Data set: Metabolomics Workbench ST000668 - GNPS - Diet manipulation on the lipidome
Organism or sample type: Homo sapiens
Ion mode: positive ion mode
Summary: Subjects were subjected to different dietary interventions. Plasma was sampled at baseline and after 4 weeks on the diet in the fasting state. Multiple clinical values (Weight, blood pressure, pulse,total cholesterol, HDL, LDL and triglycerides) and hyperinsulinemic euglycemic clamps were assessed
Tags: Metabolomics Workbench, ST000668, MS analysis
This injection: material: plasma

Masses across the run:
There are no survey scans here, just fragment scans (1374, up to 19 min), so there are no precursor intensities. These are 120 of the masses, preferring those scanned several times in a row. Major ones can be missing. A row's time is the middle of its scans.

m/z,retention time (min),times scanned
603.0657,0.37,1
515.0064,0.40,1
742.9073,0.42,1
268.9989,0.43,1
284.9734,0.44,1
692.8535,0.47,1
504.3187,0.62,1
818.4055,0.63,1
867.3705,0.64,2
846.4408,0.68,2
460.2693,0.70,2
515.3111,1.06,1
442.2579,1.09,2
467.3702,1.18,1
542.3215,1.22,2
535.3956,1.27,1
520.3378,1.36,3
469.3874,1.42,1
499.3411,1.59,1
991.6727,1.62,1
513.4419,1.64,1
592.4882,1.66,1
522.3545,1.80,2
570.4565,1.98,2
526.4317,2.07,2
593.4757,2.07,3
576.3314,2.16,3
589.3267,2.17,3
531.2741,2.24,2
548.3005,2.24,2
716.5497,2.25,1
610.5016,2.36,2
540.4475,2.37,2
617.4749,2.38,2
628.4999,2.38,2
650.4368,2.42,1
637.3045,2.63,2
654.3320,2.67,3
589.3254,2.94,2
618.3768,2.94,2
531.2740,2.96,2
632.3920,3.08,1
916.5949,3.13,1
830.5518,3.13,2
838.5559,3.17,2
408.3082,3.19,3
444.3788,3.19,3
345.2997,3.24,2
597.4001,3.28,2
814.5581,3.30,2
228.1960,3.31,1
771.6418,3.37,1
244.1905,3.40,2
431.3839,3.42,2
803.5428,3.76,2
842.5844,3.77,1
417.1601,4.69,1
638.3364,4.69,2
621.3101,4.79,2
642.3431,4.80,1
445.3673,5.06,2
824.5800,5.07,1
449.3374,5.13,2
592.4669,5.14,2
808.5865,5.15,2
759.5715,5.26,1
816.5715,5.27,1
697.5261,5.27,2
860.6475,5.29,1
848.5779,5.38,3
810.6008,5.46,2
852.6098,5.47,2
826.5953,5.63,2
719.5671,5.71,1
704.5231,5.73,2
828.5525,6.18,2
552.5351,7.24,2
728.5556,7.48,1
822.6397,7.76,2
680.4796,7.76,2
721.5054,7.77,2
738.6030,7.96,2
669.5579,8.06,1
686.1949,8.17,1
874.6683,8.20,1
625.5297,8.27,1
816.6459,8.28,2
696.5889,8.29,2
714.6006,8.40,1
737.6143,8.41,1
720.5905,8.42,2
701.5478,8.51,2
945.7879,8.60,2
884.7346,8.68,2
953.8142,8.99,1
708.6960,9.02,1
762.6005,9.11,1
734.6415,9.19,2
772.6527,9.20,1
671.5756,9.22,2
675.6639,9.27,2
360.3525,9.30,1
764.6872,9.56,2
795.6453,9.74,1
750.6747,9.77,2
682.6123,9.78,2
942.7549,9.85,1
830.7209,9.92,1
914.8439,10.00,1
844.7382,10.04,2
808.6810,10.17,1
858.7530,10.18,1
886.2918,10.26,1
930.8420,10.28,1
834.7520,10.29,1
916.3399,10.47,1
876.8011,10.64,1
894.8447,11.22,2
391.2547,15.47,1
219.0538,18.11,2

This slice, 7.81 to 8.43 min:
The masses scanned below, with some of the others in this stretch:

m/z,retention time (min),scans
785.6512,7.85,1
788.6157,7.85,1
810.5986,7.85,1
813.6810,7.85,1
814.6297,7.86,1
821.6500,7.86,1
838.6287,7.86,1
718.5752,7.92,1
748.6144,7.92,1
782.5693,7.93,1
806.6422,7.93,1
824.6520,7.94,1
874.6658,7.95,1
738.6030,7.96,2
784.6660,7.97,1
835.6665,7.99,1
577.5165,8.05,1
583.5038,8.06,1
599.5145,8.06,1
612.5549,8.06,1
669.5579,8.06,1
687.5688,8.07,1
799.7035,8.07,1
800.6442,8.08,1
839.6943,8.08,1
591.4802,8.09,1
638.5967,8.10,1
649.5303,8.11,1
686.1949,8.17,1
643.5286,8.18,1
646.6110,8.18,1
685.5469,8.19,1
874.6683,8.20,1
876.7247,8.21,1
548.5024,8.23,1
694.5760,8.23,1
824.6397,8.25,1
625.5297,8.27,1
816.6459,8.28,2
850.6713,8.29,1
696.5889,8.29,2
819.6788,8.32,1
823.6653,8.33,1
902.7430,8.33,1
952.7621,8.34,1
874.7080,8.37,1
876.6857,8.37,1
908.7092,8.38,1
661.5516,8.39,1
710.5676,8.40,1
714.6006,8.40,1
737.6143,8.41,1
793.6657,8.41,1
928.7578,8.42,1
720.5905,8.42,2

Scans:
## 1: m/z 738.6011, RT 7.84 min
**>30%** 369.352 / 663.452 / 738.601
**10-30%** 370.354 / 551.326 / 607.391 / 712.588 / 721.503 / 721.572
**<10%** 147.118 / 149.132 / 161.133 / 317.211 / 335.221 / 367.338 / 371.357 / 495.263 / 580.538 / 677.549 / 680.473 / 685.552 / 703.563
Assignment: C47H80NO5+; most likely C47H76O5 as [M+NH4]+. No structure assigned. Class: Steroids and steroid derivatives.
Peak assignments:
m/z 738.601 C47H80NO5+ (precursor)
m/z 721.572 C47H77O5+ loss of NH3
m/z 712.588 C45H78NO5+ loss of C2H2
m/z 703.563 C47H75O4+ loss of H2O + NH3
m/z 369.352 C27H45+
m/z 335.221 C20H31O4+
m/z 317.211 C20H29O3+

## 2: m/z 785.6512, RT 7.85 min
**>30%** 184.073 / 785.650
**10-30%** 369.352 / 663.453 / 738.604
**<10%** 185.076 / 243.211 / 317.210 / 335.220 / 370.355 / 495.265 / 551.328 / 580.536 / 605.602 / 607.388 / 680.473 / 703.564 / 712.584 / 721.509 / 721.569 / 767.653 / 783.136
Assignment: SM 40:2;O2, C45H89N2O6P, [M+H]+; sphingomyelin by its class-specific fragments. Sum composition; the individual chains are not resolved.
Peak assignments:
m/z 785.650 C45H90N2O6P+ (precursor)
m/z 738.604 C43H83N2O5P+•
m/z 369.352 C27H45+
m/z 317.210 C20H29O3+
m/z 184.073 C5H15NO4P+

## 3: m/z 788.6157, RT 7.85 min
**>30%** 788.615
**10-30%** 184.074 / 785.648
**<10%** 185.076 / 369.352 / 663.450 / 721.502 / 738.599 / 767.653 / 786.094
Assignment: phosphatidylcholine; PC 36:1; C44H86NO8P; [M+H]+.
Peak assignments:
m/z 788.615 C44H87NO8P+ (precursor)
m/z 369.352 C27H45+
m/z 184.074 C5H15NO4P+

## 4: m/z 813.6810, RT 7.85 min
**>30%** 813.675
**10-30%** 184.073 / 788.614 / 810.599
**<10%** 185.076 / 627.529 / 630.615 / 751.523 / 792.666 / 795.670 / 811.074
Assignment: [M+H]+ of SM 42:2;O2, C47H93N2O6P (rule-based lipid annotation).
Peak assignments:
m/z 813.675 C47H94N2O6P+ (precursor)
m/z 184.073 C5H15NO4P+

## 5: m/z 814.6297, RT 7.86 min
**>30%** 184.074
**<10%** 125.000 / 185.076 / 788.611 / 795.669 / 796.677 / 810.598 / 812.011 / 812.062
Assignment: Lipid: PC 38:2 (C46H88NO8P, [M+H]+).
Peak assignments:
m/z 184.074 C5H15NO4P+

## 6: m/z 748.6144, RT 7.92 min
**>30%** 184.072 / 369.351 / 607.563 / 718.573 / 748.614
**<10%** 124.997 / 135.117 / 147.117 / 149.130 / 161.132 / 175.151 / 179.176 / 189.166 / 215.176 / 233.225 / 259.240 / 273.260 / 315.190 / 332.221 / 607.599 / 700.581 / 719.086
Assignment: Fragments with one fitting formula: 147.117 C11H15+, 135.117 C10H15+. Formula: undetermined. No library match.

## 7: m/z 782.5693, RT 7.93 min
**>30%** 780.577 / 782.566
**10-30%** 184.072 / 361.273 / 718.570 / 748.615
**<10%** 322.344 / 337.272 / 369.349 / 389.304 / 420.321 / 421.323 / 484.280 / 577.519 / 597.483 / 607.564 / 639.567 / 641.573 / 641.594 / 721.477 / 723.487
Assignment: The ion is C44H81NO8P+.

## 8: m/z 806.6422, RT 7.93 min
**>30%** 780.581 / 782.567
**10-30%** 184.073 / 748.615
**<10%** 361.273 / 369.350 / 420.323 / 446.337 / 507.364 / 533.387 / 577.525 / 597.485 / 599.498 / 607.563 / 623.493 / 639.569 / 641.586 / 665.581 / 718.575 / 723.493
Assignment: Tentative composition C46H89NNaO8+. Another ion of the same compound would help confirm this. Much of the strong signal is not assigned to this ion.

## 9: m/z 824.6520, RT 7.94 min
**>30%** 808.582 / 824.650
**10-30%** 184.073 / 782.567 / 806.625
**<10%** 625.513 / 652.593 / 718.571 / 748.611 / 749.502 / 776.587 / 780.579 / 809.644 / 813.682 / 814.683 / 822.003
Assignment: Level 3: PC O-40:4 | C48H90NO7P | [M+H]+.
Peak assignments:
m/z 824.650 C48H91NO7P+ (precursor)
m/z 625.513 C34H74O7P+
m/z 184.073 C5H15NO4P+

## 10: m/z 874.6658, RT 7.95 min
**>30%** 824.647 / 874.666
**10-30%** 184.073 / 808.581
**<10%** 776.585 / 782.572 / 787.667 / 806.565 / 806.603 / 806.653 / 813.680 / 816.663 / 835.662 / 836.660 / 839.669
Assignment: Tentative composition C52H93NO7P+.
Peak assignments:
m/z 874.666 C52H93NO7P+ (precursor)
m/z 835.662 C50H92O7P+ loss of C2HN
m/z 824.647 C48H91NO7P+ loss of C4H2
m/z 184.073 C5H15NO4P+

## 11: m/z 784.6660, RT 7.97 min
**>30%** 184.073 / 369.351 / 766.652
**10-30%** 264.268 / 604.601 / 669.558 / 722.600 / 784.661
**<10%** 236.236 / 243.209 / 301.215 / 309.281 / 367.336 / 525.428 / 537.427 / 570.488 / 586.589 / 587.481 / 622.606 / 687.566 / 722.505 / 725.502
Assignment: Neutral losses: H2O to 766.652, C6H12O6 to 604.601. Formula: undetermined. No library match.

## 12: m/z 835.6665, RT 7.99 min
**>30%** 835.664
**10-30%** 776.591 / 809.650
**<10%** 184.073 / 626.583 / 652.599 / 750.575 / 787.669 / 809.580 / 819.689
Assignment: C47H93N2NaO6P+; most likely C47H93N2O6P as [M+Na]+. No structure assigned.
Peak assignments:
m/z 835.664 C47H93N2NaO6P+ (precursor)
m/z 776.591 C44H84NNaO6P+ loss of C3H9N
m/z 750.575 C42H82NNaO6P+ loss of C5H11N

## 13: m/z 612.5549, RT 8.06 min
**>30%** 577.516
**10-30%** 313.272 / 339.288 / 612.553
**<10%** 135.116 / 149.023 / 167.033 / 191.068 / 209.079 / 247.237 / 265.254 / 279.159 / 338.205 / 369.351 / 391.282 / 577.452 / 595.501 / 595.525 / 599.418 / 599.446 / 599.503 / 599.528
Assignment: C37H74NO5+; most likely C37H70O5 as [M+NH4]+. No structure assigned.
Peak assignments:
m/z 612.553 C37H74NO5+ (precursor)
m/z 577.516 C37H69O4+ loss of H2O + NH3
m/z 339.288 C21H39O3+
m/z 313.272 C19H37O3+

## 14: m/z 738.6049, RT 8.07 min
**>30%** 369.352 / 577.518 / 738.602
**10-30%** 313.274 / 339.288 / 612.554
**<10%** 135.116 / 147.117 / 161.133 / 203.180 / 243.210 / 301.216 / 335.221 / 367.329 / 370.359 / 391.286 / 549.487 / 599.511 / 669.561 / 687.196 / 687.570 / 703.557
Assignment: Tentative composition C47H80NO5+.
Peak assignments:
m/z 738.602 C47H80NO5+ (precursor)
m/z 577.518 C37H69O4+
m/z 369.352 C27H45+
m/z 339.288 C21H39O3+
m/z 335.221 C20H31O4+
m/z 313.274 C19H37O3+

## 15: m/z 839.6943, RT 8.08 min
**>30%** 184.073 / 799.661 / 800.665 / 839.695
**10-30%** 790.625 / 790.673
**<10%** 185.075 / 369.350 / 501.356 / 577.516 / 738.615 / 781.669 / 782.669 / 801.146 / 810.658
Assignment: sphingomyelin; SM 44:3;O2; C49H95N2O6P; [M+H]+.
Peak assignments:
m/z 839.695 C49H96N2O6P+ (precursor)
m/z 790.673 C48H91N2O4P+•
m/z 184.073 C5H15NO4P+

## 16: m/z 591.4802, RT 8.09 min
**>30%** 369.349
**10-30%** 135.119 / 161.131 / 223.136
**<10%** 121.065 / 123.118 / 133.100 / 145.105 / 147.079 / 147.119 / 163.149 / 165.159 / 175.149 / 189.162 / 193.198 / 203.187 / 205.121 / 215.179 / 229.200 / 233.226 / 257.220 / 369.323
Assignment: Tentatively Cc1ccc(OCCCCCC(=O)OC2CCC3(C)C(=CCC4C3CCC3(C)C(C(C)CCCC(C)C)CCC43)C2)cc1 or a related isomer (C40H62O3, [M+H]+).
Peak assignments:
m/z 369.349 C27H45+
m/z 215.179 C16H23+
m/z 205.121 C13H17O2+
m/z 189.162 C14H21+
m/z 175.149 C13H19+
m/z 161.131 C12H17+
Structure candidates for C40H62O3 [M+H]+, most likely first:
Cc1ccc(OCCCCCC(=O)OC2CCC3(C)C(=CCC4C3CCC3(C)C(C(C)CCCC(C)C)CCC43)C2)cc1 22%
CCCCCCOc1ccc(C(=O)OC2CCC3(C)C(=CCC4C3CCC3(C)C(C(C)CCCC(C)C)CCC43)C2)cc1 20%
CCCCCCCCC1CCC2C3CC=C4CC(OC(=O)Oc5ccc(CCCCCC)cc5)CCC4(C)C3CCC12C 8%
CCCCCCOc1ccccc1C(=O)OC1CCC2(C)C(=CCC3C2CCC2(C)C(C(C)CCCC(C)C)CCC32)C1 5%
none of these 45%

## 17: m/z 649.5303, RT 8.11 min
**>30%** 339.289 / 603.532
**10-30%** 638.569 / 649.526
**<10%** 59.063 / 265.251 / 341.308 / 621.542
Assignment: Tentative composition C40H74O4P+.

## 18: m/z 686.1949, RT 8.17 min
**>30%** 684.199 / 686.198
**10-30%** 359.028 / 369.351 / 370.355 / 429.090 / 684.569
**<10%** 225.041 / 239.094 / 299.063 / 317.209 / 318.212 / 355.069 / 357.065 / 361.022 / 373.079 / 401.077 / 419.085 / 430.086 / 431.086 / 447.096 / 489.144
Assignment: Likely siloxane background ion.

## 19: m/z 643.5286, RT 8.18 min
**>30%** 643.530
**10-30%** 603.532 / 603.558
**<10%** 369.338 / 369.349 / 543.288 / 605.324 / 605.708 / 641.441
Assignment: Tentative composition C39H72NaO5+.

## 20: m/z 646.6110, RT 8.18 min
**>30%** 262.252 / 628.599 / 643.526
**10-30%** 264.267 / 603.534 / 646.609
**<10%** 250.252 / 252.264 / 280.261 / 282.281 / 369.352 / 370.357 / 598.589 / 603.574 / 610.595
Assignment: The ion is C42H80NO3+.
Peak assignments:
m/z 646.609 C42H80NO3+ (precursor)
m/z 628.599 C42H78NO2+ loss of H2O
m/z 610.595 C42H76NO+ loss of 2 H2O
m/z 598.589 C41H76NO+ loss of CH4O2
m/z 264.267 C18H34N+
m/z 262.252 C18H32N+

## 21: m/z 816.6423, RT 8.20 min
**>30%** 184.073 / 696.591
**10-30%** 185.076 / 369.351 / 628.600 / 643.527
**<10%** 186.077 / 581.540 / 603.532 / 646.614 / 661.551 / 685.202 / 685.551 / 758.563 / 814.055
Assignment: Level 3: PC 38:1 | C46H90NO8P | [M+H]+. Only the total of carbons and double bonds is known.
Peak assignments:
m/z 758.563 C42H81NO8P+ loss of C4H10
m/z 685.551 C40H78O6P+
m/z 661.551 C38H78O6P+
m/z 646.614 C42H80NO3+
m/z 628.600 C42H78NO2+
m/z 369.351 C27H45+
m/z 184.073 C5H15NO4P+

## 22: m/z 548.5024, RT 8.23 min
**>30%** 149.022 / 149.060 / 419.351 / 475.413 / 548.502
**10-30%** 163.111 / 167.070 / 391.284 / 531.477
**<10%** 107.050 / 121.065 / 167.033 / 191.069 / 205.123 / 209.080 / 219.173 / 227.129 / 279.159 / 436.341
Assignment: The ion is C35H66NO3+.
Peak assignments:
m/z 548.502 C35H66NO3+ (precursor)
m/z 531.477 C35H63O3+ loss of NH3
m/z 475.413 C31H55O3+ loss of C4H11N
m/z 419.351 C27H47O3+
m/z 205.123 C13H17O2+
m/z 167.070 C9H11O3+
m/z 163.111 C11H15O+
m/z 149.060 C9H9O2+
m/z 107.050 C7H7O+

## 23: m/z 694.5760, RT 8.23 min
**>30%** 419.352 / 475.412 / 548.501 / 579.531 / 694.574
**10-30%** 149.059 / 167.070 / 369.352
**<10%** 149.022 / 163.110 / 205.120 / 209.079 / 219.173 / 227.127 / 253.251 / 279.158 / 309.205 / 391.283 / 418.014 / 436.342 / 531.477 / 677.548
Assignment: Tentative composition C45H76NO4+. This scan alone may not settle the call.
Peak assignments:
m/z 694.574 C45H76NO4+ (precursor)
m/z 677.548 C45H73O4+ loss of NH3
m/z 579.531 C37H71O4+
m/z 548.501 C35H66NO3+
m/z 531.477 C35H63O3+
m/z 475.412 C31H55O3+
m/z 419.352 C27H47O3+
m/z 391.283 C24H39O4+
m/z 369.352 C27H45+
m/z 167.070 C9H11O3+
m/z 149.059 C9H9O2+

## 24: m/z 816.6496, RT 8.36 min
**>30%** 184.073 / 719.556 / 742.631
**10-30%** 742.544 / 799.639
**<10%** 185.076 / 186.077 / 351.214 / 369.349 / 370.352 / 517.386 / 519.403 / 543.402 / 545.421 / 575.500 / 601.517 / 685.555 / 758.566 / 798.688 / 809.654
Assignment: PC 38:1, C46H90NO8P, [M+H]+; phosphatidylcholine by its class-specific fragments. Sum composition; the individual chains are not resolved.
Peak assignments:
m/z 758.566 C42H81NO8P+ loss of C4H10
m/z 719.556 C40H80O8P+ loss of C6H11N
m/z 543.402 C27H60O8P+
m/z 369.349 C27H45+
m/z 184.073 C5H15NO4P+

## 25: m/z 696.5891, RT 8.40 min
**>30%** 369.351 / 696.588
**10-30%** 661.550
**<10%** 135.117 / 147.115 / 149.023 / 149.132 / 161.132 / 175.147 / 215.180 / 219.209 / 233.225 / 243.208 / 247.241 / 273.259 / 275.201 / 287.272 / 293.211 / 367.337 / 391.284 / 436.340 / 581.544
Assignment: C45H78NO4+; most likely C45H74O4 as [M+NH4]+. No structure assigned.
Peak assignments:
m/z 696.588 C45H78NO4+ (precursor)
m/z 661.550 C45H73O3+ loss of H2O + NH3
m/z 369.351 C27H45+
m/z 293.211 C18H29O3+
m/z 161.132 C12H17+
m/z 135.117 C10H15+

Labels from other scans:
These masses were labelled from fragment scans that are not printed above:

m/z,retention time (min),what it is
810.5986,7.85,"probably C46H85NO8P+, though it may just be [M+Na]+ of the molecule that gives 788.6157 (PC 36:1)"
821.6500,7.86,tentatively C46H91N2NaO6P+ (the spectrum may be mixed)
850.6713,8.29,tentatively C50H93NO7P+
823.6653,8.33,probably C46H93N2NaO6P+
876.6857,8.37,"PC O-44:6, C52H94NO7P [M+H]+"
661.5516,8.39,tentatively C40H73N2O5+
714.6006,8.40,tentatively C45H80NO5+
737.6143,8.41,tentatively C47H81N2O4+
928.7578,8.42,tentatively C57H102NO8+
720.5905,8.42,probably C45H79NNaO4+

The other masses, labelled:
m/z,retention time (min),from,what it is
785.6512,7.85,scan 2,"SM 40:2;O2, C45H89N2O6P [M+H]+"
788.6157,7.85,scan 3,"PC 36:1, C44H86NO8P [M+H]+"
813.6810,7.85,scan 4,"SM 42:2;O2, C47H93N2O6P [M+H]+"
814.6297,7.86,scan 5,"PC 38:2, C46H88NO8P [M+H]+"
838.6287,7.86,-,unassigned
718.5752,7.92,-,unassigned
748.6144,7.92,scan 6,unassigned
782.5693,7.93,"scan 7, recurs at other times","probably C44H81NO8P+ (perhaps background, or a peak's tail)"
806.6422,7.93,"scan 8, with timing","tentatively C46H89NNaO8+ (the spectrum may be mixed), though it may just be [M+H-H2O]+ of the molecule that gives 824.6520 (PC O-40:4)"
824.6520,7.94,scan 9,"PC O-40:4, C48H90NO7P [M+H]+"
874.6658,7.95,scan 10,tentatively C52H93NO7P+
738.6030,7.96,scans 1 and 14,probably C47H76O5 [M+NH4]+
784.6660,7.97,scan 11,unassigned
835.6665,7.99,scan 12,probably C47H93N2O6P [M+Na]+
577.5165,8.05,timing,probably [M+H-H2O]+ of the molecule that gives 612.5549 (C37H70O5)
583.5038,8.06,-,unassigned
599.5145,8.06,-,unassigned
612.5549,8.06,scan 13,probably C37H70O5 [M+NH4]+
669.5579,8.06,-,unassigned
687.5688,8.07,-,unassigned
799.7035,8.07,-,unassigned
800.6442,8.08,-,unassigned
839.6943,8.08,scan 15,"SM 44:3;O2, C49H95N2O6P [M+H]+"
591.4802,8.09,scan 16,"tentatively Cc1ccc(OCCCCCC(=O)OC2CCC3(C)C(=CCC4C3CCC3(C)C(C(C)CCCC(C)C)CCC43)C2)cc1 or an isomer, C40H62O3 [M+H]+"
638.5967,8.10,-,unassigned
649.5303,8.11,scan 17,tentatively C40H74O4P+
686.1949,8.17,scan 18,probably a siloxane background ion
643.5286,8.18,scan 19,tentatively C39H72NaO5+
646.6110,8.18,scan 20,C42H80NO3+
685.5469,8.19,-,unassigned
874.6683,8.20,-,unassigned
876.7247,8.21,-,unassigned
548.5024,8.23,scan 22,C35H66NO3+
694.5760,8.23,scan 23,tentatively C45H76NO4+
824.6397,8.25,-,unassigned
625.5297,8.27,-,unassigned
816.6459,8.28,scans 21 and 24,"PC 38:1, C46H90NO8P [M+H]+"
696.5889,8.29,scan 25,probably C45H74O4 [M+NH4]+
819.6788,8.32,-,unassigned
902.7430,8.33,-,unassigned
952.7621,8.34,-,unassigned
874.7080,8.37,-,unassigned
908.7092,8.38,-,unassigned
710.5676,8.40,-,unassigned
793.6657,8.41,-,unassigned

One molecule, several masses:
- At 8.06 min, 2 masses probably come from one molecule, C37H70O5: 612.5549 [M+NH4]+ and 577.5165 [M+H-H2O]+.